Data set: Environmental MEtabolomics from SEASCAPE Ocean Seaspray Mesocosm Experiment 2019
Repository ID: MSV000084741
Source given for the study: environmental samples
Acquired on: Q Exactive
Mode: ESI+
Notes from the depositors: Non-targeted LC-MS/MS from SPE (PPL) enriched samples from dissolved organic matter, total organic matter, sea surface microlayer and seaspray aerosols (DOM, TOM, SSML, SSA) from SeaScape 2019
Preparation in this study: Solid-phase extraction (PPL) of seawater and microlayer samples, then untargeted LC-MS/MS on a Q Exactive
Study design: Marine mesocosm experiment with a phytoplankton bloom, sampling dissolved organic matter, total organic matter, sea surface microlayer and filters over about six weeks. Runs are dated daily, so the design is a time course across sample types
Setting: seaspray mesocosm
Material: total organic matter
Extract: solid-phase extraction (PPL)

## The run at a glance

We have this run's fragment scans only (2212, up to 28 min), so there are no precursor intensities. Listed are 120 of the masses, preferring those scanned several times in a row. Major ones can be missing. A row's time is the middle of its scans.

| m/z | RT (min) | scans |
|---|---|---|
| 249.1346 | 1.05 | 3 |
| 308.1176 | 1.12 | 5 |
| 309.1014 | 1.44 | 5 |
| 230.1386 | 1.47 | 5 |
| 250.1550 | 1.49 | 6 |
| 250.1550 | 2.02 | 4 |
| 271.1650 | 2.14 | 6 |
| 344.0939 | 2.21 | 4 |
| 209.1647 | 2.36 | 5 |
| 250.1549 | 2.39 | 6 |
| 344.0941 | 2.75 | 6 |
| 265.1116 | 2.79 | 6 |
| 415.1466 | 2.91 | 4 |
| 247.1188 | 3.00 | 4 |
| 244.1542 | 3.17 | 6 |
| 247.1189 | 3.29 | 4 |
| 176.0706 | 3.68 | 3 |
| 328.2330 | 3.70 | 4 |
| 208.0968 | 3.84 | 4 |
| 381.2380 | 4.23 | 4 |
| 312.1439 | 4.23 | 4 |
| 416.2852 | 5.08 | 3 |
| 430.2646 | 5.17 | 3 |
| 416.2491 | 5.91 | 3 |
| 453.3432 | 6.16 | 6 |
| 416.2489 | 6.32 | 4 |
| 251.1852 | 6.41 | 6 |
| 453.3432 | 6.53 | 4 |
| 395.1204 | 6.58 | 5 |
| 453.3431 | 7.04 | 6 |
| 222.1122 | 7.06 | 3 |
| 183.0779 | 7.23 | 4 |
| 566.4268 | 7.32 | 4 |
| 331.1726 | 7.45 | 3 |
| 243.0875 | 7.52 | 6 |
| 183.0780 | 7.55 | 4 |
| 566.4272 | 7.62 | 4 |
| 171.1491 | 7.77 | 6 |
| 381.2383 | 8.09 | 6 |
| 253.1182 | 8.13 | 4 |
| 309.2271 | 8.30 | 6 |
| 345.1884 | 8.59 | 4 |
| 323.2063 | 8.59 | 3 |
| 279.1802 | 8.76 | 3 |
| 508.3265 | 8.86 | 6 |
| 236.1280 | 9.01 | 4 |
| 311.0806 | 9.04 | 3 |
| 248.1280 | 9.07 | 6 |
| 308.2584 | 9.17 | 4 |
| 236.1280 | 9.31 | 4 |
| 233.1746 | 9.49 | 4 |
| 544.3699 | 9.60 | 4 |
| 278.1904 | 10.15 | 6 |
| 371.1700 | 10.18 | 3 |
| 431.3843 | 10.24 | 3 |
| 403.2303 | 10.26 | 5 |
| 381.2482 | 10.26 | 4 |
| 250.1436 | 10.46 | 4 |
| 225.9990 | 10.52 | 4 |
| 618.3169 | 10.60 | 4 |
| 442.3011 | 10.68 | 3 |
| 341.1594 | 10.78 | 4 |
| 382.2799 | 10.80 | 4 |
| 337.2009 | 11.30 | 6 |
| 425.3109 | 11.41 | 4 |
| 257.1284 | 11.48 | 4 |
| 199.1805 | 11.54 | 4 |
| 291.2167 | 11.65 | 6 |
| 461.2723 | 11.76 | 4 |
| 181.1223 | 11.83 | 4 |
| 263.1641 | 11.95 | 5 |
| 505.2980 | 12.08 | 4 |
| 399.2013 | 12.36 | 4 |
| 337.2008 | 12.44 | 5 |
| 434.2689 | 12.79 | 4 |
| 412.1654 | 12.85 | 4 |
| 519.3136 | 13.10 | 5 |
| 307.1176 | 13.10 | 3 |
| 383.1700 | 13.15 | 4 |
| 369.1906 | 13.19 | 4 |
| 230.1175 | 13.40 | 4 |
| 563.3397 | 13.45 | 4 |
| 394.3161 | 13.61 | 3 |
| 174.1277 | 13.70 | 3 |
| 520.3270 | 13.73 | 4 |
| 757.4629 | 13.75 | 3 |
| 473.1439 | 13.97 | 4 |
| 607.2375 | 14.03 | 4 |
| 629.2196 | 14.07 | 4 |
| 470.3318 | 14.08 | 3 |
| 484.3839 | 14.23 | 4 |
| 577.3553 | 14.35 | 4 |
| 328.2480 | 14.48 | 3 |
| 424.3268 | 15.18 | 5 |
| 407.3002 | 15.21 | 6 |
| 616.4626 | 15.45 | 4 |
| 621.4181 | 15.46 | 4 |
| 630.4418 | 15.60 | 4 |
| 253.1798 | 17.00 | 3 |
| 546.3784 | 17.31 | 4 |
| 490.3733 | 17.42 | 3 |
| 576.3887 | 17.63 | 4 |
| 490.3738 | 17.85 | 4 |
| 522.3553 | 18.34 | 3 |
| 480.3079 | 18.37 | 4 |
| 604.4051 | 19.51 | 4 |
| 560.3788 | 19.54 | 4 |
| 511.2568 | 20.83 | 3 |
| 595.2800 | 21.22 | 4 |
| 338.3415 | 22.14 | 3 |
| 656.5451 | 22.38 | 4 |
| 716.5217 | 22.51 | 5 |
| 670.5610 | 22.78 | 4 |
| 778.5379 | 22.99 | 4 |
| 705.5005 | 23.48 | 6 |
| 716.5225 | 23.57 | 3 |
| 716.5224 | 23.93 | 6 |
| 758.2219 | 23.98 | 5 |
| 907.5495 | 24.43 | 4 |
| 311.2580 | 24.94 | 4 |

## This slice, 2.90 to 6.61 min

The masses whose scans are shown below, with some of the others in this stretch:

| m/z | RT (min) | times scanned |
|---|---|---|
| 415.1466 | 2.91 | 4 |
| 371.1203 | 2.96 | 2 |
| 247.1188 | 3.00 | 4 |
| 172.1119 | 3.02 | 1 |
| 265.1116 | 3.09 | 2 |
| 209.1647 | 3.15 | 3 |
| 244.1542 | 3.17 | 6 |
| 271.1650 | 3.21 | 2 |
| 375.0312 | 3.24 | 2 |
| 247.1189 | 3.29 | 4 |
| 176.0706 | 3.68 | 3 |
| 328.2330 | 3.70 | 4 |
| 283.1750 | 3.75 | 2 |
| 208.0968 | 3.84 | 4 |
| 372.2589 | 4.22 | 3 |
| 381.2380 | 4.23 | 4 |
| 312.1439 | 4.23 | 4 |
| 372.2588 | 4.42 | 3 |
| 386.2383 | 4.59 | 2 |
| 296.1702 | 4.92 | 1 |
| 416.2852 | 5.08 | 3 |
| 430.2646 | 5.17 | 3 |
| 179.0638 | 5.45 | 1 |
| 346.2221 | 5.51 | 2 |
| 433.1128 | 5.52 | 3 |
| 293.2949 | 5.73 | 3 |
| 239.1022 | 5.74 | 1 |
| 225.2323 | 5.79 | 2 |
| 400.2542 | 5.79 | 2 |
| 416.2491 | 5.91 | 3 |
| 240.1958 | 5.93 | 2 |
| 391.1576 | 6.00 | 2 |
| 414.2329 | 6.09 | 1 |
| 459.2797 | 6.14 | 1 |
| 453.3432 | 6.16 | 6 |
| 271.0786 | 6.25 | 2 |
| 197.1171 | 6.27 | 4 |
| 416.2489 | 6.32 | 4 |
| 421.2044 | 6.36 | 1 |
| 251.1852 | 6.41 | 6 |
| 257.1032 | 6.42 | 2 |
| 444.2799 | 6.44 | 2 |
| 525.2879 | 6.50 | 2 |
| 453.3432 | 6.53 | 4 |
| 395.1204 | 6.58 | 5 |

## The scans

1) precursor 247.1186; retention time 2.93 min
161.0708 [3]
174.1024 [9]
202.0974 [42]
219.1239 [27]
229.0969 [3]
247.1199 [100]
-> Likely formula C12H14N4O2 ([M+H]+, ion C12H15N4O2+).
Annotated peaks:
- 161.0708: C9H9N2O+
- 174.1024: C10H12N3+
- 202.0974: C11H12N3O+
- 219.1239: C11H15N4O+
- 247.1199: C12H15N4O2+ (precursor)

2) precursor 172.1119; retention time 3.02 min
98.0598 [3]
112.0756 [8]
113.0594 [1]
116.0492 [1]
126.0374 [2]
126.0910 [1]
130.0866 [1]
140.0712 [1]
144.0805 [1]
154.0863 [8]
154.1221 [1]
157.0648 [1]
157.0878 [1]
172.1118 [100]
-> Mass differences fit C2H4 to 144.0805. Fragments with one fitting formula: 144.0805 C10H10N+, 116.0492 C8H6N+.

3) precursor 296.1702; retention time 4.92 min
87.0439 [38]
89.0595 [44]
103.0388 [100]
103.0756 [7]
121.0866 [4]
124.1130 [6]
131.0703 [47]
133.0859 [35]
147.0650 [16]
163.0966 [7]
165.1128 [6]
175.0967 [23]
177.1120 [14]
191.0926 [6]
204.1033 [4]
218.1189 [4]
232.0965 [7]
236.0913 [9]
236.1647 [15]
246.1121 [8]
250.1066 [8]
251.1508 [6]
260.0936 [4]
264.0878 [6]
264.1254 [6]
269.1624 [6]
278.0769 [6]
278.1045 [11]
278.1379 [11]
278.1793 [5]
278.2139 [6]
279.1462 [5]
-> [M+NH4]+ of C12H22O7; best candidate, uncertain: 1,4,7,10,13,16-hexaoxacyclooctadecan-2-one, O=C1COCCOCCOCCOCCOCCO1.
Candidates for C12H22O7 [M+NH4]+, with the chance of each:
- 1,4,7,10,13,16-hexaoxacyclooctadecan-2-one, O=C1COCCOCCOCCOCCOCCO1 0.63
- none of these 0.37
Annotated peaks:
- 87.0439: C4H7O2+
- 89.0595: C4H9O2+
- 103.0388: C4H7O3+
- 103.0756: C5H11O2+
- 121.0866: C5H13O3+
- 131.0703: C6H11O3+
- 133.0859: C6H13O3+
- 147.0650: C6H11O4+
- 163.0966: C7H15O4+
- 165.1128: C7H17O4+
- 175.0967: C8H15O4+
- 177.1120: C8H17O4+

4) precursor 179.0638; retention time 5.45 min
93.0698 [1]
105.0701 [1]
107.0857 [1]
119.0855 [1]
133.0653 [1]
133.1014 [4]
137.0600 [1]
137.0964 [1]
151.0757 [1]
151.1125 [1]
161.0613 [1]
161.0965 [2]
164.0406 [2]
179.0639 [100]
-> Fragments with one fitting formula: 119.0855 C9H11+, 105.0701 C8H9+, 93.0698 C7H9+.

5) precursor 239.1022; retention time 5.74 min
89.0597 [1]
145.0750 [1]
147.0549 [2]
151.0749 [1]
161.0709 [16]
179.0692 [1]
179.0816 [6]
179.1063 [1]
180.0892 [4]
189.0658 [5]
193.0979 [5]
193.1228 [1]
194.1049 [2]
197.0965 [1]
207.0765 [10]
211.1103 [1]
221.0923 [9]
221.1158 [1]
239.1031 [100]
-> Likely formula C11H14N2O4 ([M+H]+, ion C11H15N2O4+).
Candidates for C11H14N2O4 [M+H]+, with the chance of each:
- 3-[5-(3-methoxy-3-oxopropyl)pyrazin-2-yl]propanoic acid, COC(=O)CCc1cnc(CCC(=O)O)cn1 0.13
- none of these 0.87
Annotated peaks:
- 89.0597: C4H9O2+
- 145.0750: C9H9N2+
- 147.0549: C8H7N2O+
- 151.0749: C9H11O2+
- 161.0709: C9H9N2O+
- 179.0692: C10H11O3+
- 179.0816: C9H11N2O2+
- 180.0892: C9H12N2O2+•
- 189.0658: C10H9N2O2+
- 193.0979: C10H13N2O2+
- 194.1049: C10H14N2O2+•
- 207.0765: C10H11N2O3+
- 221.0923: C11H13N2O3+
- 239.1031: C11H15N2O4+ (precursor)

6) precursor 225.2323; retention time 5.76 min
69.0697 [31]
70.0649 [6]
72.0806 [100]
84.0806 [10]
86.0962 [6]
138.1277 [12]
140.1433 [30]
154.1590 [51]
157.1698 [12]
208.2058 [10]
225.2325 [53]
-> The ion is C14H29N2+.
Annotated peaks:
- 69.0697: C5H9+
- 70.0649: C4H8N+
- 72.0806: C4H10N+
- 84.0806: C5H10N+
- 86.0962: C5H12N+
- 138.1277: C9H16N+
- 140.1433: C9H18N+
- 154.1590: C10H20N+
- 157.1698: C9H21N2+
- 208.2058: C14H26N+
- 225.2325: C14H29N2+ (precursor)

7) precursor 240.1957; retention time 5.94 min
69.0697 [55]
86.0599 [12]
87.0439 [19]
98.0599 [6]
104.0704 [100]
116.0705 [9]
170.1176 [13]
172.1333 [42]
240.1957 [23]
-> The ion is C14H26NO2+.
Annotated peaks:
- 69.0697: C5H9+
- 86.0599: C4H8NO+
- 87.0439: C4H7O2+
- 98.0599: C5H8NO+
- 104.0704: C4H10NO2+
- 116.0705: C5H10NO2+
- 170.1176: C9H16NO2+
- 172.1333: C9H18NO2+
- 240.1957: C14H26NO2+ (precursor)

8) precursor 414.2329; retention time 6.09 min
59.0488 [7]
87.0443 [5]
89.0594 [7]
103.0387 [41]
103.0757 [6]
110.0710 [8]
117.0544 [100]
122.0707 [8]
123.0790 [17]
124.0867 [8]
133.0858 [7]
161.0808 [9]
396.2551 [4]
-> Likely formula C17H32O10 ([M+NH4]+, ion C17H36NO10+).
Candidates for C17H32O10 [M+NH4]+, with the chance of each:
- COC(=O)CCOCCOCCOCCOCCOCCOCC(=O)OC 0.19
- COC(=O)CCOCCOCCOCCOCCOCCOCCC(=O)O 0.09
- CCOC(=O)COCCOCCOCCOCCOCCOCC(=O)OC (in silico) 0.08
- none of these 0.64
Annotated peaks:
- 59.0488: C3H7O+
- 87.0443: C4H7O2+
- 89.0594: C4H9O2+
- 103.0387: C4H7O3+
- 103.0757: C5H11O2+
- 117.0544: C5H9O3+
- 133.0858: C6H13O3+
- 161.0808: C7H13O4+

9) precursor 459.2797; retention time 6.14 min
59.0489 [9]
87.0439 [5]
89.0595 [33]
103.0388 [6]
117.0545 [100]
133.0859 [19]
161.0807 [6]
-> [M+H]+ of C20H42O11; best candidate, uncertain: decaethylene glycol, OCCOCCOCCOCCOCCOCCOCCOCCOCCOCCO. Class: Organooxygen compounds.
Candidates for C20H42O11 [M+H]+, with the chance of each:
- decaethylene glycol, OCCOCCOCCOCCOCCOCCOCCOCCOCCOCCO 0.64
- none of these 0.36
Annotated peaks:
- 59.0489: C3H7O+
- 87.0439: C4H7O2+
- 89.0595: C4H9O2+
- 103.0388: C4H7O3+
- 117.0545: C5H9O3+
- 133.0859: C6H13O3+
- 161.0807: C7H13O4+

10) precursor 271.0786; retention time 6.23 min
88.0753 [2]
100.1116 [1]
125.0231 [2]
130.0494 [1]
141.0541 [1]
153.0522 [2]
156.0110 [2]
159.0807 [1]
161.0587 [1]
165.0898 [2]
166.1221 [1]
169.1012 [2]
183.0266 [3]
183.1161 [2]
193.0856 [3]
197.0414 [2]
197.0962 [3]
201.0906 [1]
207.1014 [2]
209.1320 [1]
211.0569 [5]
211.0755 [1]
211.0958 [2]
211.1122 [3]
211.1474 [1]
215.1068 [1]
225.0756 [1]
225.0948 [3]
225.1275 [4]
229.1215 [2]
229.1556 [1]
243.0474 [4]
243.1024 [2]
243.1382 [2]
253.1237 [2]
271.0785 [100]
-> The ion is C10H16NaO7+. A better scan would help confirm this.

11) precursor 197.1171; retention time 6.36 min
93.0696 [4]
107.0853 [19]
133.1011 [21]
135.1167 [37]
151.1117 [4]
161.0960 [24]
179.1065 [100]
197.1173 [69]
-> C11H16O3, seen as [M+H]+. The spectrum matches Loliolide, CC1(C)CC(O)CC2(C)OC(=O)C=C12 (MSI level 2).
Annotated peaks:
- 93.0696: C7H9+
- 107.0853: C8H11+
- 133.1011: C10H13+
- 135.1167: C10H15+
- 151.1117: C10H15O+
- 161.0960: C11H13O+
- 179.1065: C11H15O2+
- 197.1173: C11H17O3+ (precursor)

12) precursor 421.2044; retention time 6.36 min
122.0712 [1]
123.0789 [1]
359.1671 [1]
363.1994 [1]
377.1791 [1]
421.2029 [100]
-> The ion is C17H34NaO10+. This ion alone may not settle the call.
Annotated peaks:
- 123.0789: C6H12NaO+
- 359.1671: C15H28NaO8+
- 363.1994: C15H32NaO8+
- 421.2029: C17H34NaO10+ (precursor)

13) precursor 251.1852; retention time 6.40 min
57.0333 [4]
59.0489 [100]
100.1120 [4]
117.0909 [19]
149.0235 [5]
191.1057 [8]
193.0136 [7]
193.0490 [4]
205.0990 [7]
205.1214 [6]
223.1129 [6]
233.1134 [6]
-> Likely formula C12H26O5 ([M+H]+, ion C12H27O5+). Class: Organooxygen compounds.
Candidates for C12H26O5 [M+H]+, with the chance of each:
- Tetrapropylene glycol, CC(O)COC(C)COC(C)COC(C)CO 0.48
- CC(O)COC(C)COCC(C)OCC(C)O 0.04
- 1-[2-[2-(2-hydroxypropoxy)propoxy]propoxy]propan-2-ol, CC(O)COCC(C)OCC(C)OCC(C)O 0.03
- none of these 0.45
Annotated peaks:
- 57.0333: C3H5O+
- 59.0489: C3H7O+
- 117.0909: C6H13O2+

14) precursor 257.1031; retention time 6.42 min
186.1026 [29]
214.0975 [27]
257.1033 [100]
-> [M+H]+ of C13H12N4O2, probably Lumiflavin, Cc1cc2nc3c(O)nc(=O)nc-3n(C)c2cc1C.
Candidates for C13H12N4O2 [M+H]+, with the chance of each:
- Lumiflavin, Cc1cc2nc3c(O)nc(=O)nc-3n(C)c2cc1C 0.82
- none of these 0.18
Annotated peaks:
- 186.1026: C11H12N3+
- 214.0975: C12H12N3O+
- 257.1033: C13H13N4O2+ (precursor)

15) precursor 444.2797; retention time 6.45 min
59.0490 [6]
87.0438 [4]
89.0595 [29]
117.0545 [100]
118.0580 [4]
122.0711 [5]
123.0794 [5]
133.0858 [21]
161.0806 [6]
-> Likely formula C19H38O10 ([M+NH4]+, ion C19H42NO10+).
Annotated peaks:
- 59.0490: C3H7O+
- 87.0438: C4H7O2+
- 89.0595: C4H9O2+
- 117.0545: C5H9O3+
- 123.0794: C8H11O+
- 133.0858: C6H13O3+
- 161.0806: C7H13O4+

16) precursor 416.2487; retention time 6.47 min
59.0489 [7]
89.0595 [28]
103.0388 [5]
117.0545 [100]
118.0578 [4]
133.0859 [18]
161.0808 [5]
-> [M+NH4]+ of C17H34O10, probably COC(=O)COCCOCCOCCOCCOCCOCCOCCO. Class: Carboxylic acids and derivatives.
Candidates for C17H34O10 [M+NH4]+, with the chance of each:
- COC(=O)COCCOCCOCCOCCOCCOCCOCCO 0.70
- O=C(O)CCOCCOCCOCCOCCOCCOCCOCCO 0.04
- none of these 0.26
Annotated peaks:
- 59.0489: C3H7O+
- 89.0595: C4H9O2+
- 103.0388: C4H7O3+
- 117.0545: C5H9O3+
- 133.0859: C6H13O3+
- 161.0808: C7H13O4+

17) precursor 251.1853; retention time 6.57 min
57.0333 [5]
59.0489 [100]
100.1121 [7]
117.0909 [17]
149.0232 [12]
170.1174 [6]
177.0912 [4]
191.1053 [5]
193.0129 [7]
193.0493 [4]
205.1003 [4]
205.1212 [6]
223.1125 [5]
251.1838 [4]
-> Likely formula C12H26O5 ([M+H]+, ion C12H27O5+).
Candidates for C12H26O5 [M+H]+, with the chance of each:
- Tetrapropylene glycol, CC(O)COC(C)COC(C)COC(C)CO 0.48
- CC(O)COC(C)COCC(C)OCC(C)O 0.04
- none of these 0.48
Annotated peaks:
- 57.0333: C3H5O+
- 59.0489: C3H7O+
- 117.0909: C6H13O2+
- 251.1838: C12H27O5+ (precursor)

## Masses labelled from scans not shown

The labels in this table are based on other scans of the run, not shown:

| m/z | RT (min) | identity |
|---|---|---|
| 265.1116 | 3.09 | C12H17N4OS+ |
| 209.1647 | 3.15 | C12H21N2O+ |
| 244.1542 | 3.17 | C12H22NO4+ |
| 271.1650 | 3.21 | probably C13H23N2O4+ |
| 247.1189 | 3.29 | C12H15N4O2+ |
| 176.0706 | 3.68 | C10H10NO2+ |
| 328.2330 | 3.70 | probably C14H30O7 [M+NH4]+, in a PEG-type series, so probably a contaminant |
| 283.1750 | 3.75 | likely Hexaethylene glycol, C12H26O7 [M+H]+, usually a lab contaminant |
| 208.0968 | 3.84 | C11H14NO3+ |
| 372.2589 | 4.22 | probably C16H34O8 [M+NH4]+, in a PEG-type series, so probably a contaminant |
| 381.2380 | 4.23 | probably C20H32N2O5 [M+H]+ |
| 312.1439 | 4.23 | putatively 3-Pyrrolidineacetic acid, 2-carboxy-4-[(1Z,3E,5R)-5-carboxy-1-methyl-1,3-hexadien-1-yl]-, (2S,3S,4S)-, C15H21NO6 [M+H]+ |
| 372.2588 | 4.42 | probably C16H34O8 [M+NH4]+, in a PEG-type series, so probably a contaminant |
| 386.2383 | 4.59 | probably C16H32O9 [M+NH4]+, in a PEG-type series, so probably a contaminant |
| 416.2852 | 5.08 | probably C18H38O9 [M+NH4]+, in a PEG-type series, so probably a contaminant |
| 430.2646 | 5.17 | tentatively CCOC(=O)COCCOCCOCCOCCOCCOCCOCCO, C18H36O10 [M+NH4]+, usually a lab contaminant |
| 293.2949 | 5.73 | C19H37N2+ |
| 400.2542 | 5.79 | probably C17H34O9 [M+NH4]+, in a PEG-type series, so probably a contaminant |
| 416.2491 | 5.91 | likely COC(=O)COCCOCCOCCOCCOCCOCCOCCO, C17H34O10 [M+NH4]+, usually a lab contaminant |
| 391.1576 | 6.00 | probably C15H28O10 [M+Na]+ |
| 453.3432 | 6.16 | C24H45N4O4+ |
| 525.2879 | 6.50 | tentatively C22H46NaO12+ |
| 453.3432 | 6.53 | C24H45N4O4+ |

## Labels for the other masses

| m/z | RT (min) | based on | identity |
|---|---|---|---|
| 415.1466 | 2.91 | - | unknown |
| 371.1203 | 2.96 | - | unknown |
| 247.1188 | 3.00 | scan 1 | probably C12H14N4O2 [M+H]+ |
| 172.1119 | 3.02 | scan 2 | unknown |
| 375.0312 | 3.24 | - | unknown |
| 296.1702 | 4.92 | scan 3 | tentatively 1,4,7,10,13,16-hexaoxacyclooctadecan-2-one, C12H22O7 [M+NH4]+, usually a lab contaminant |
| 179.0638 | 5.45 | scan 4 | unknown |
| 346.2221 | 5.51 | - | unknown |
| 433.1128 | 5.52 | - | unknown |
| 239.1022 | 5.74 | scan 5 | probably C11H14N2O4 [M+H]+ |
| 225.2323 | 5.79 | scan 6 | C14H29N2+ |
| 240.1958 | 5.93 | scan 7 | C14H26NO2+ |
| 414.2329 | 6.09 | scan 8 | probably C17H32O10 [M+NH4]+ |
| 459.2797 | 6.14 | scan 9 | tentatively decaethylene glycol, C20H42O11 [M+H]+, usually a lab contaminant |
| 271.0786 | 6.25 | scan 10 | probably C10H16NaO7+ |
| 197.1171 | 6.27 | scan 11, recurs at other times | putatively Loliolide, C11H16O3 [M+H]+ (perhaps background, or a peak's tail) |
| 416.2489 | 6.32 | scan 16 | likely COC(=O)COCCOCCOCCOCCOCCOCCOCCO, C17H34O10 [M+NH4]+, usually a lab contaminant |
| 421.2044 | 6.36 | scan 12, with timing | probably [M+Na]+ of the molecule that gives 416.2489 (likely COC(=O)COCCOCCOCCOCCOCCOCCOCCO), usually a lab contaminant |
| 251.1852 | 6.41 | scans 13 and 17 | probably C12H26O5 [M+H]+ |
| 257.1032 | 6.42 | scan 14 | likely Lumiflavin, C13H12N4O2 [M+H]+ |
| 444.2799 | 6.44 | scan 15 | probably C19H38O10 [M+NH4]+, in a PEG-type series, so probably a contaminant |
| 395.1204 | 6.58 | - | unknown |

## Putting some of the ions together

- At 6.32 min, 2 masses probably come from one molecule, likely COC(=O)COCCOCCOCCOCCOCCOCCOCCO (C17H34O10), usually a lab contaminant: 416.2489 [M+NH4]+ and 421.2044 [M+Na]+.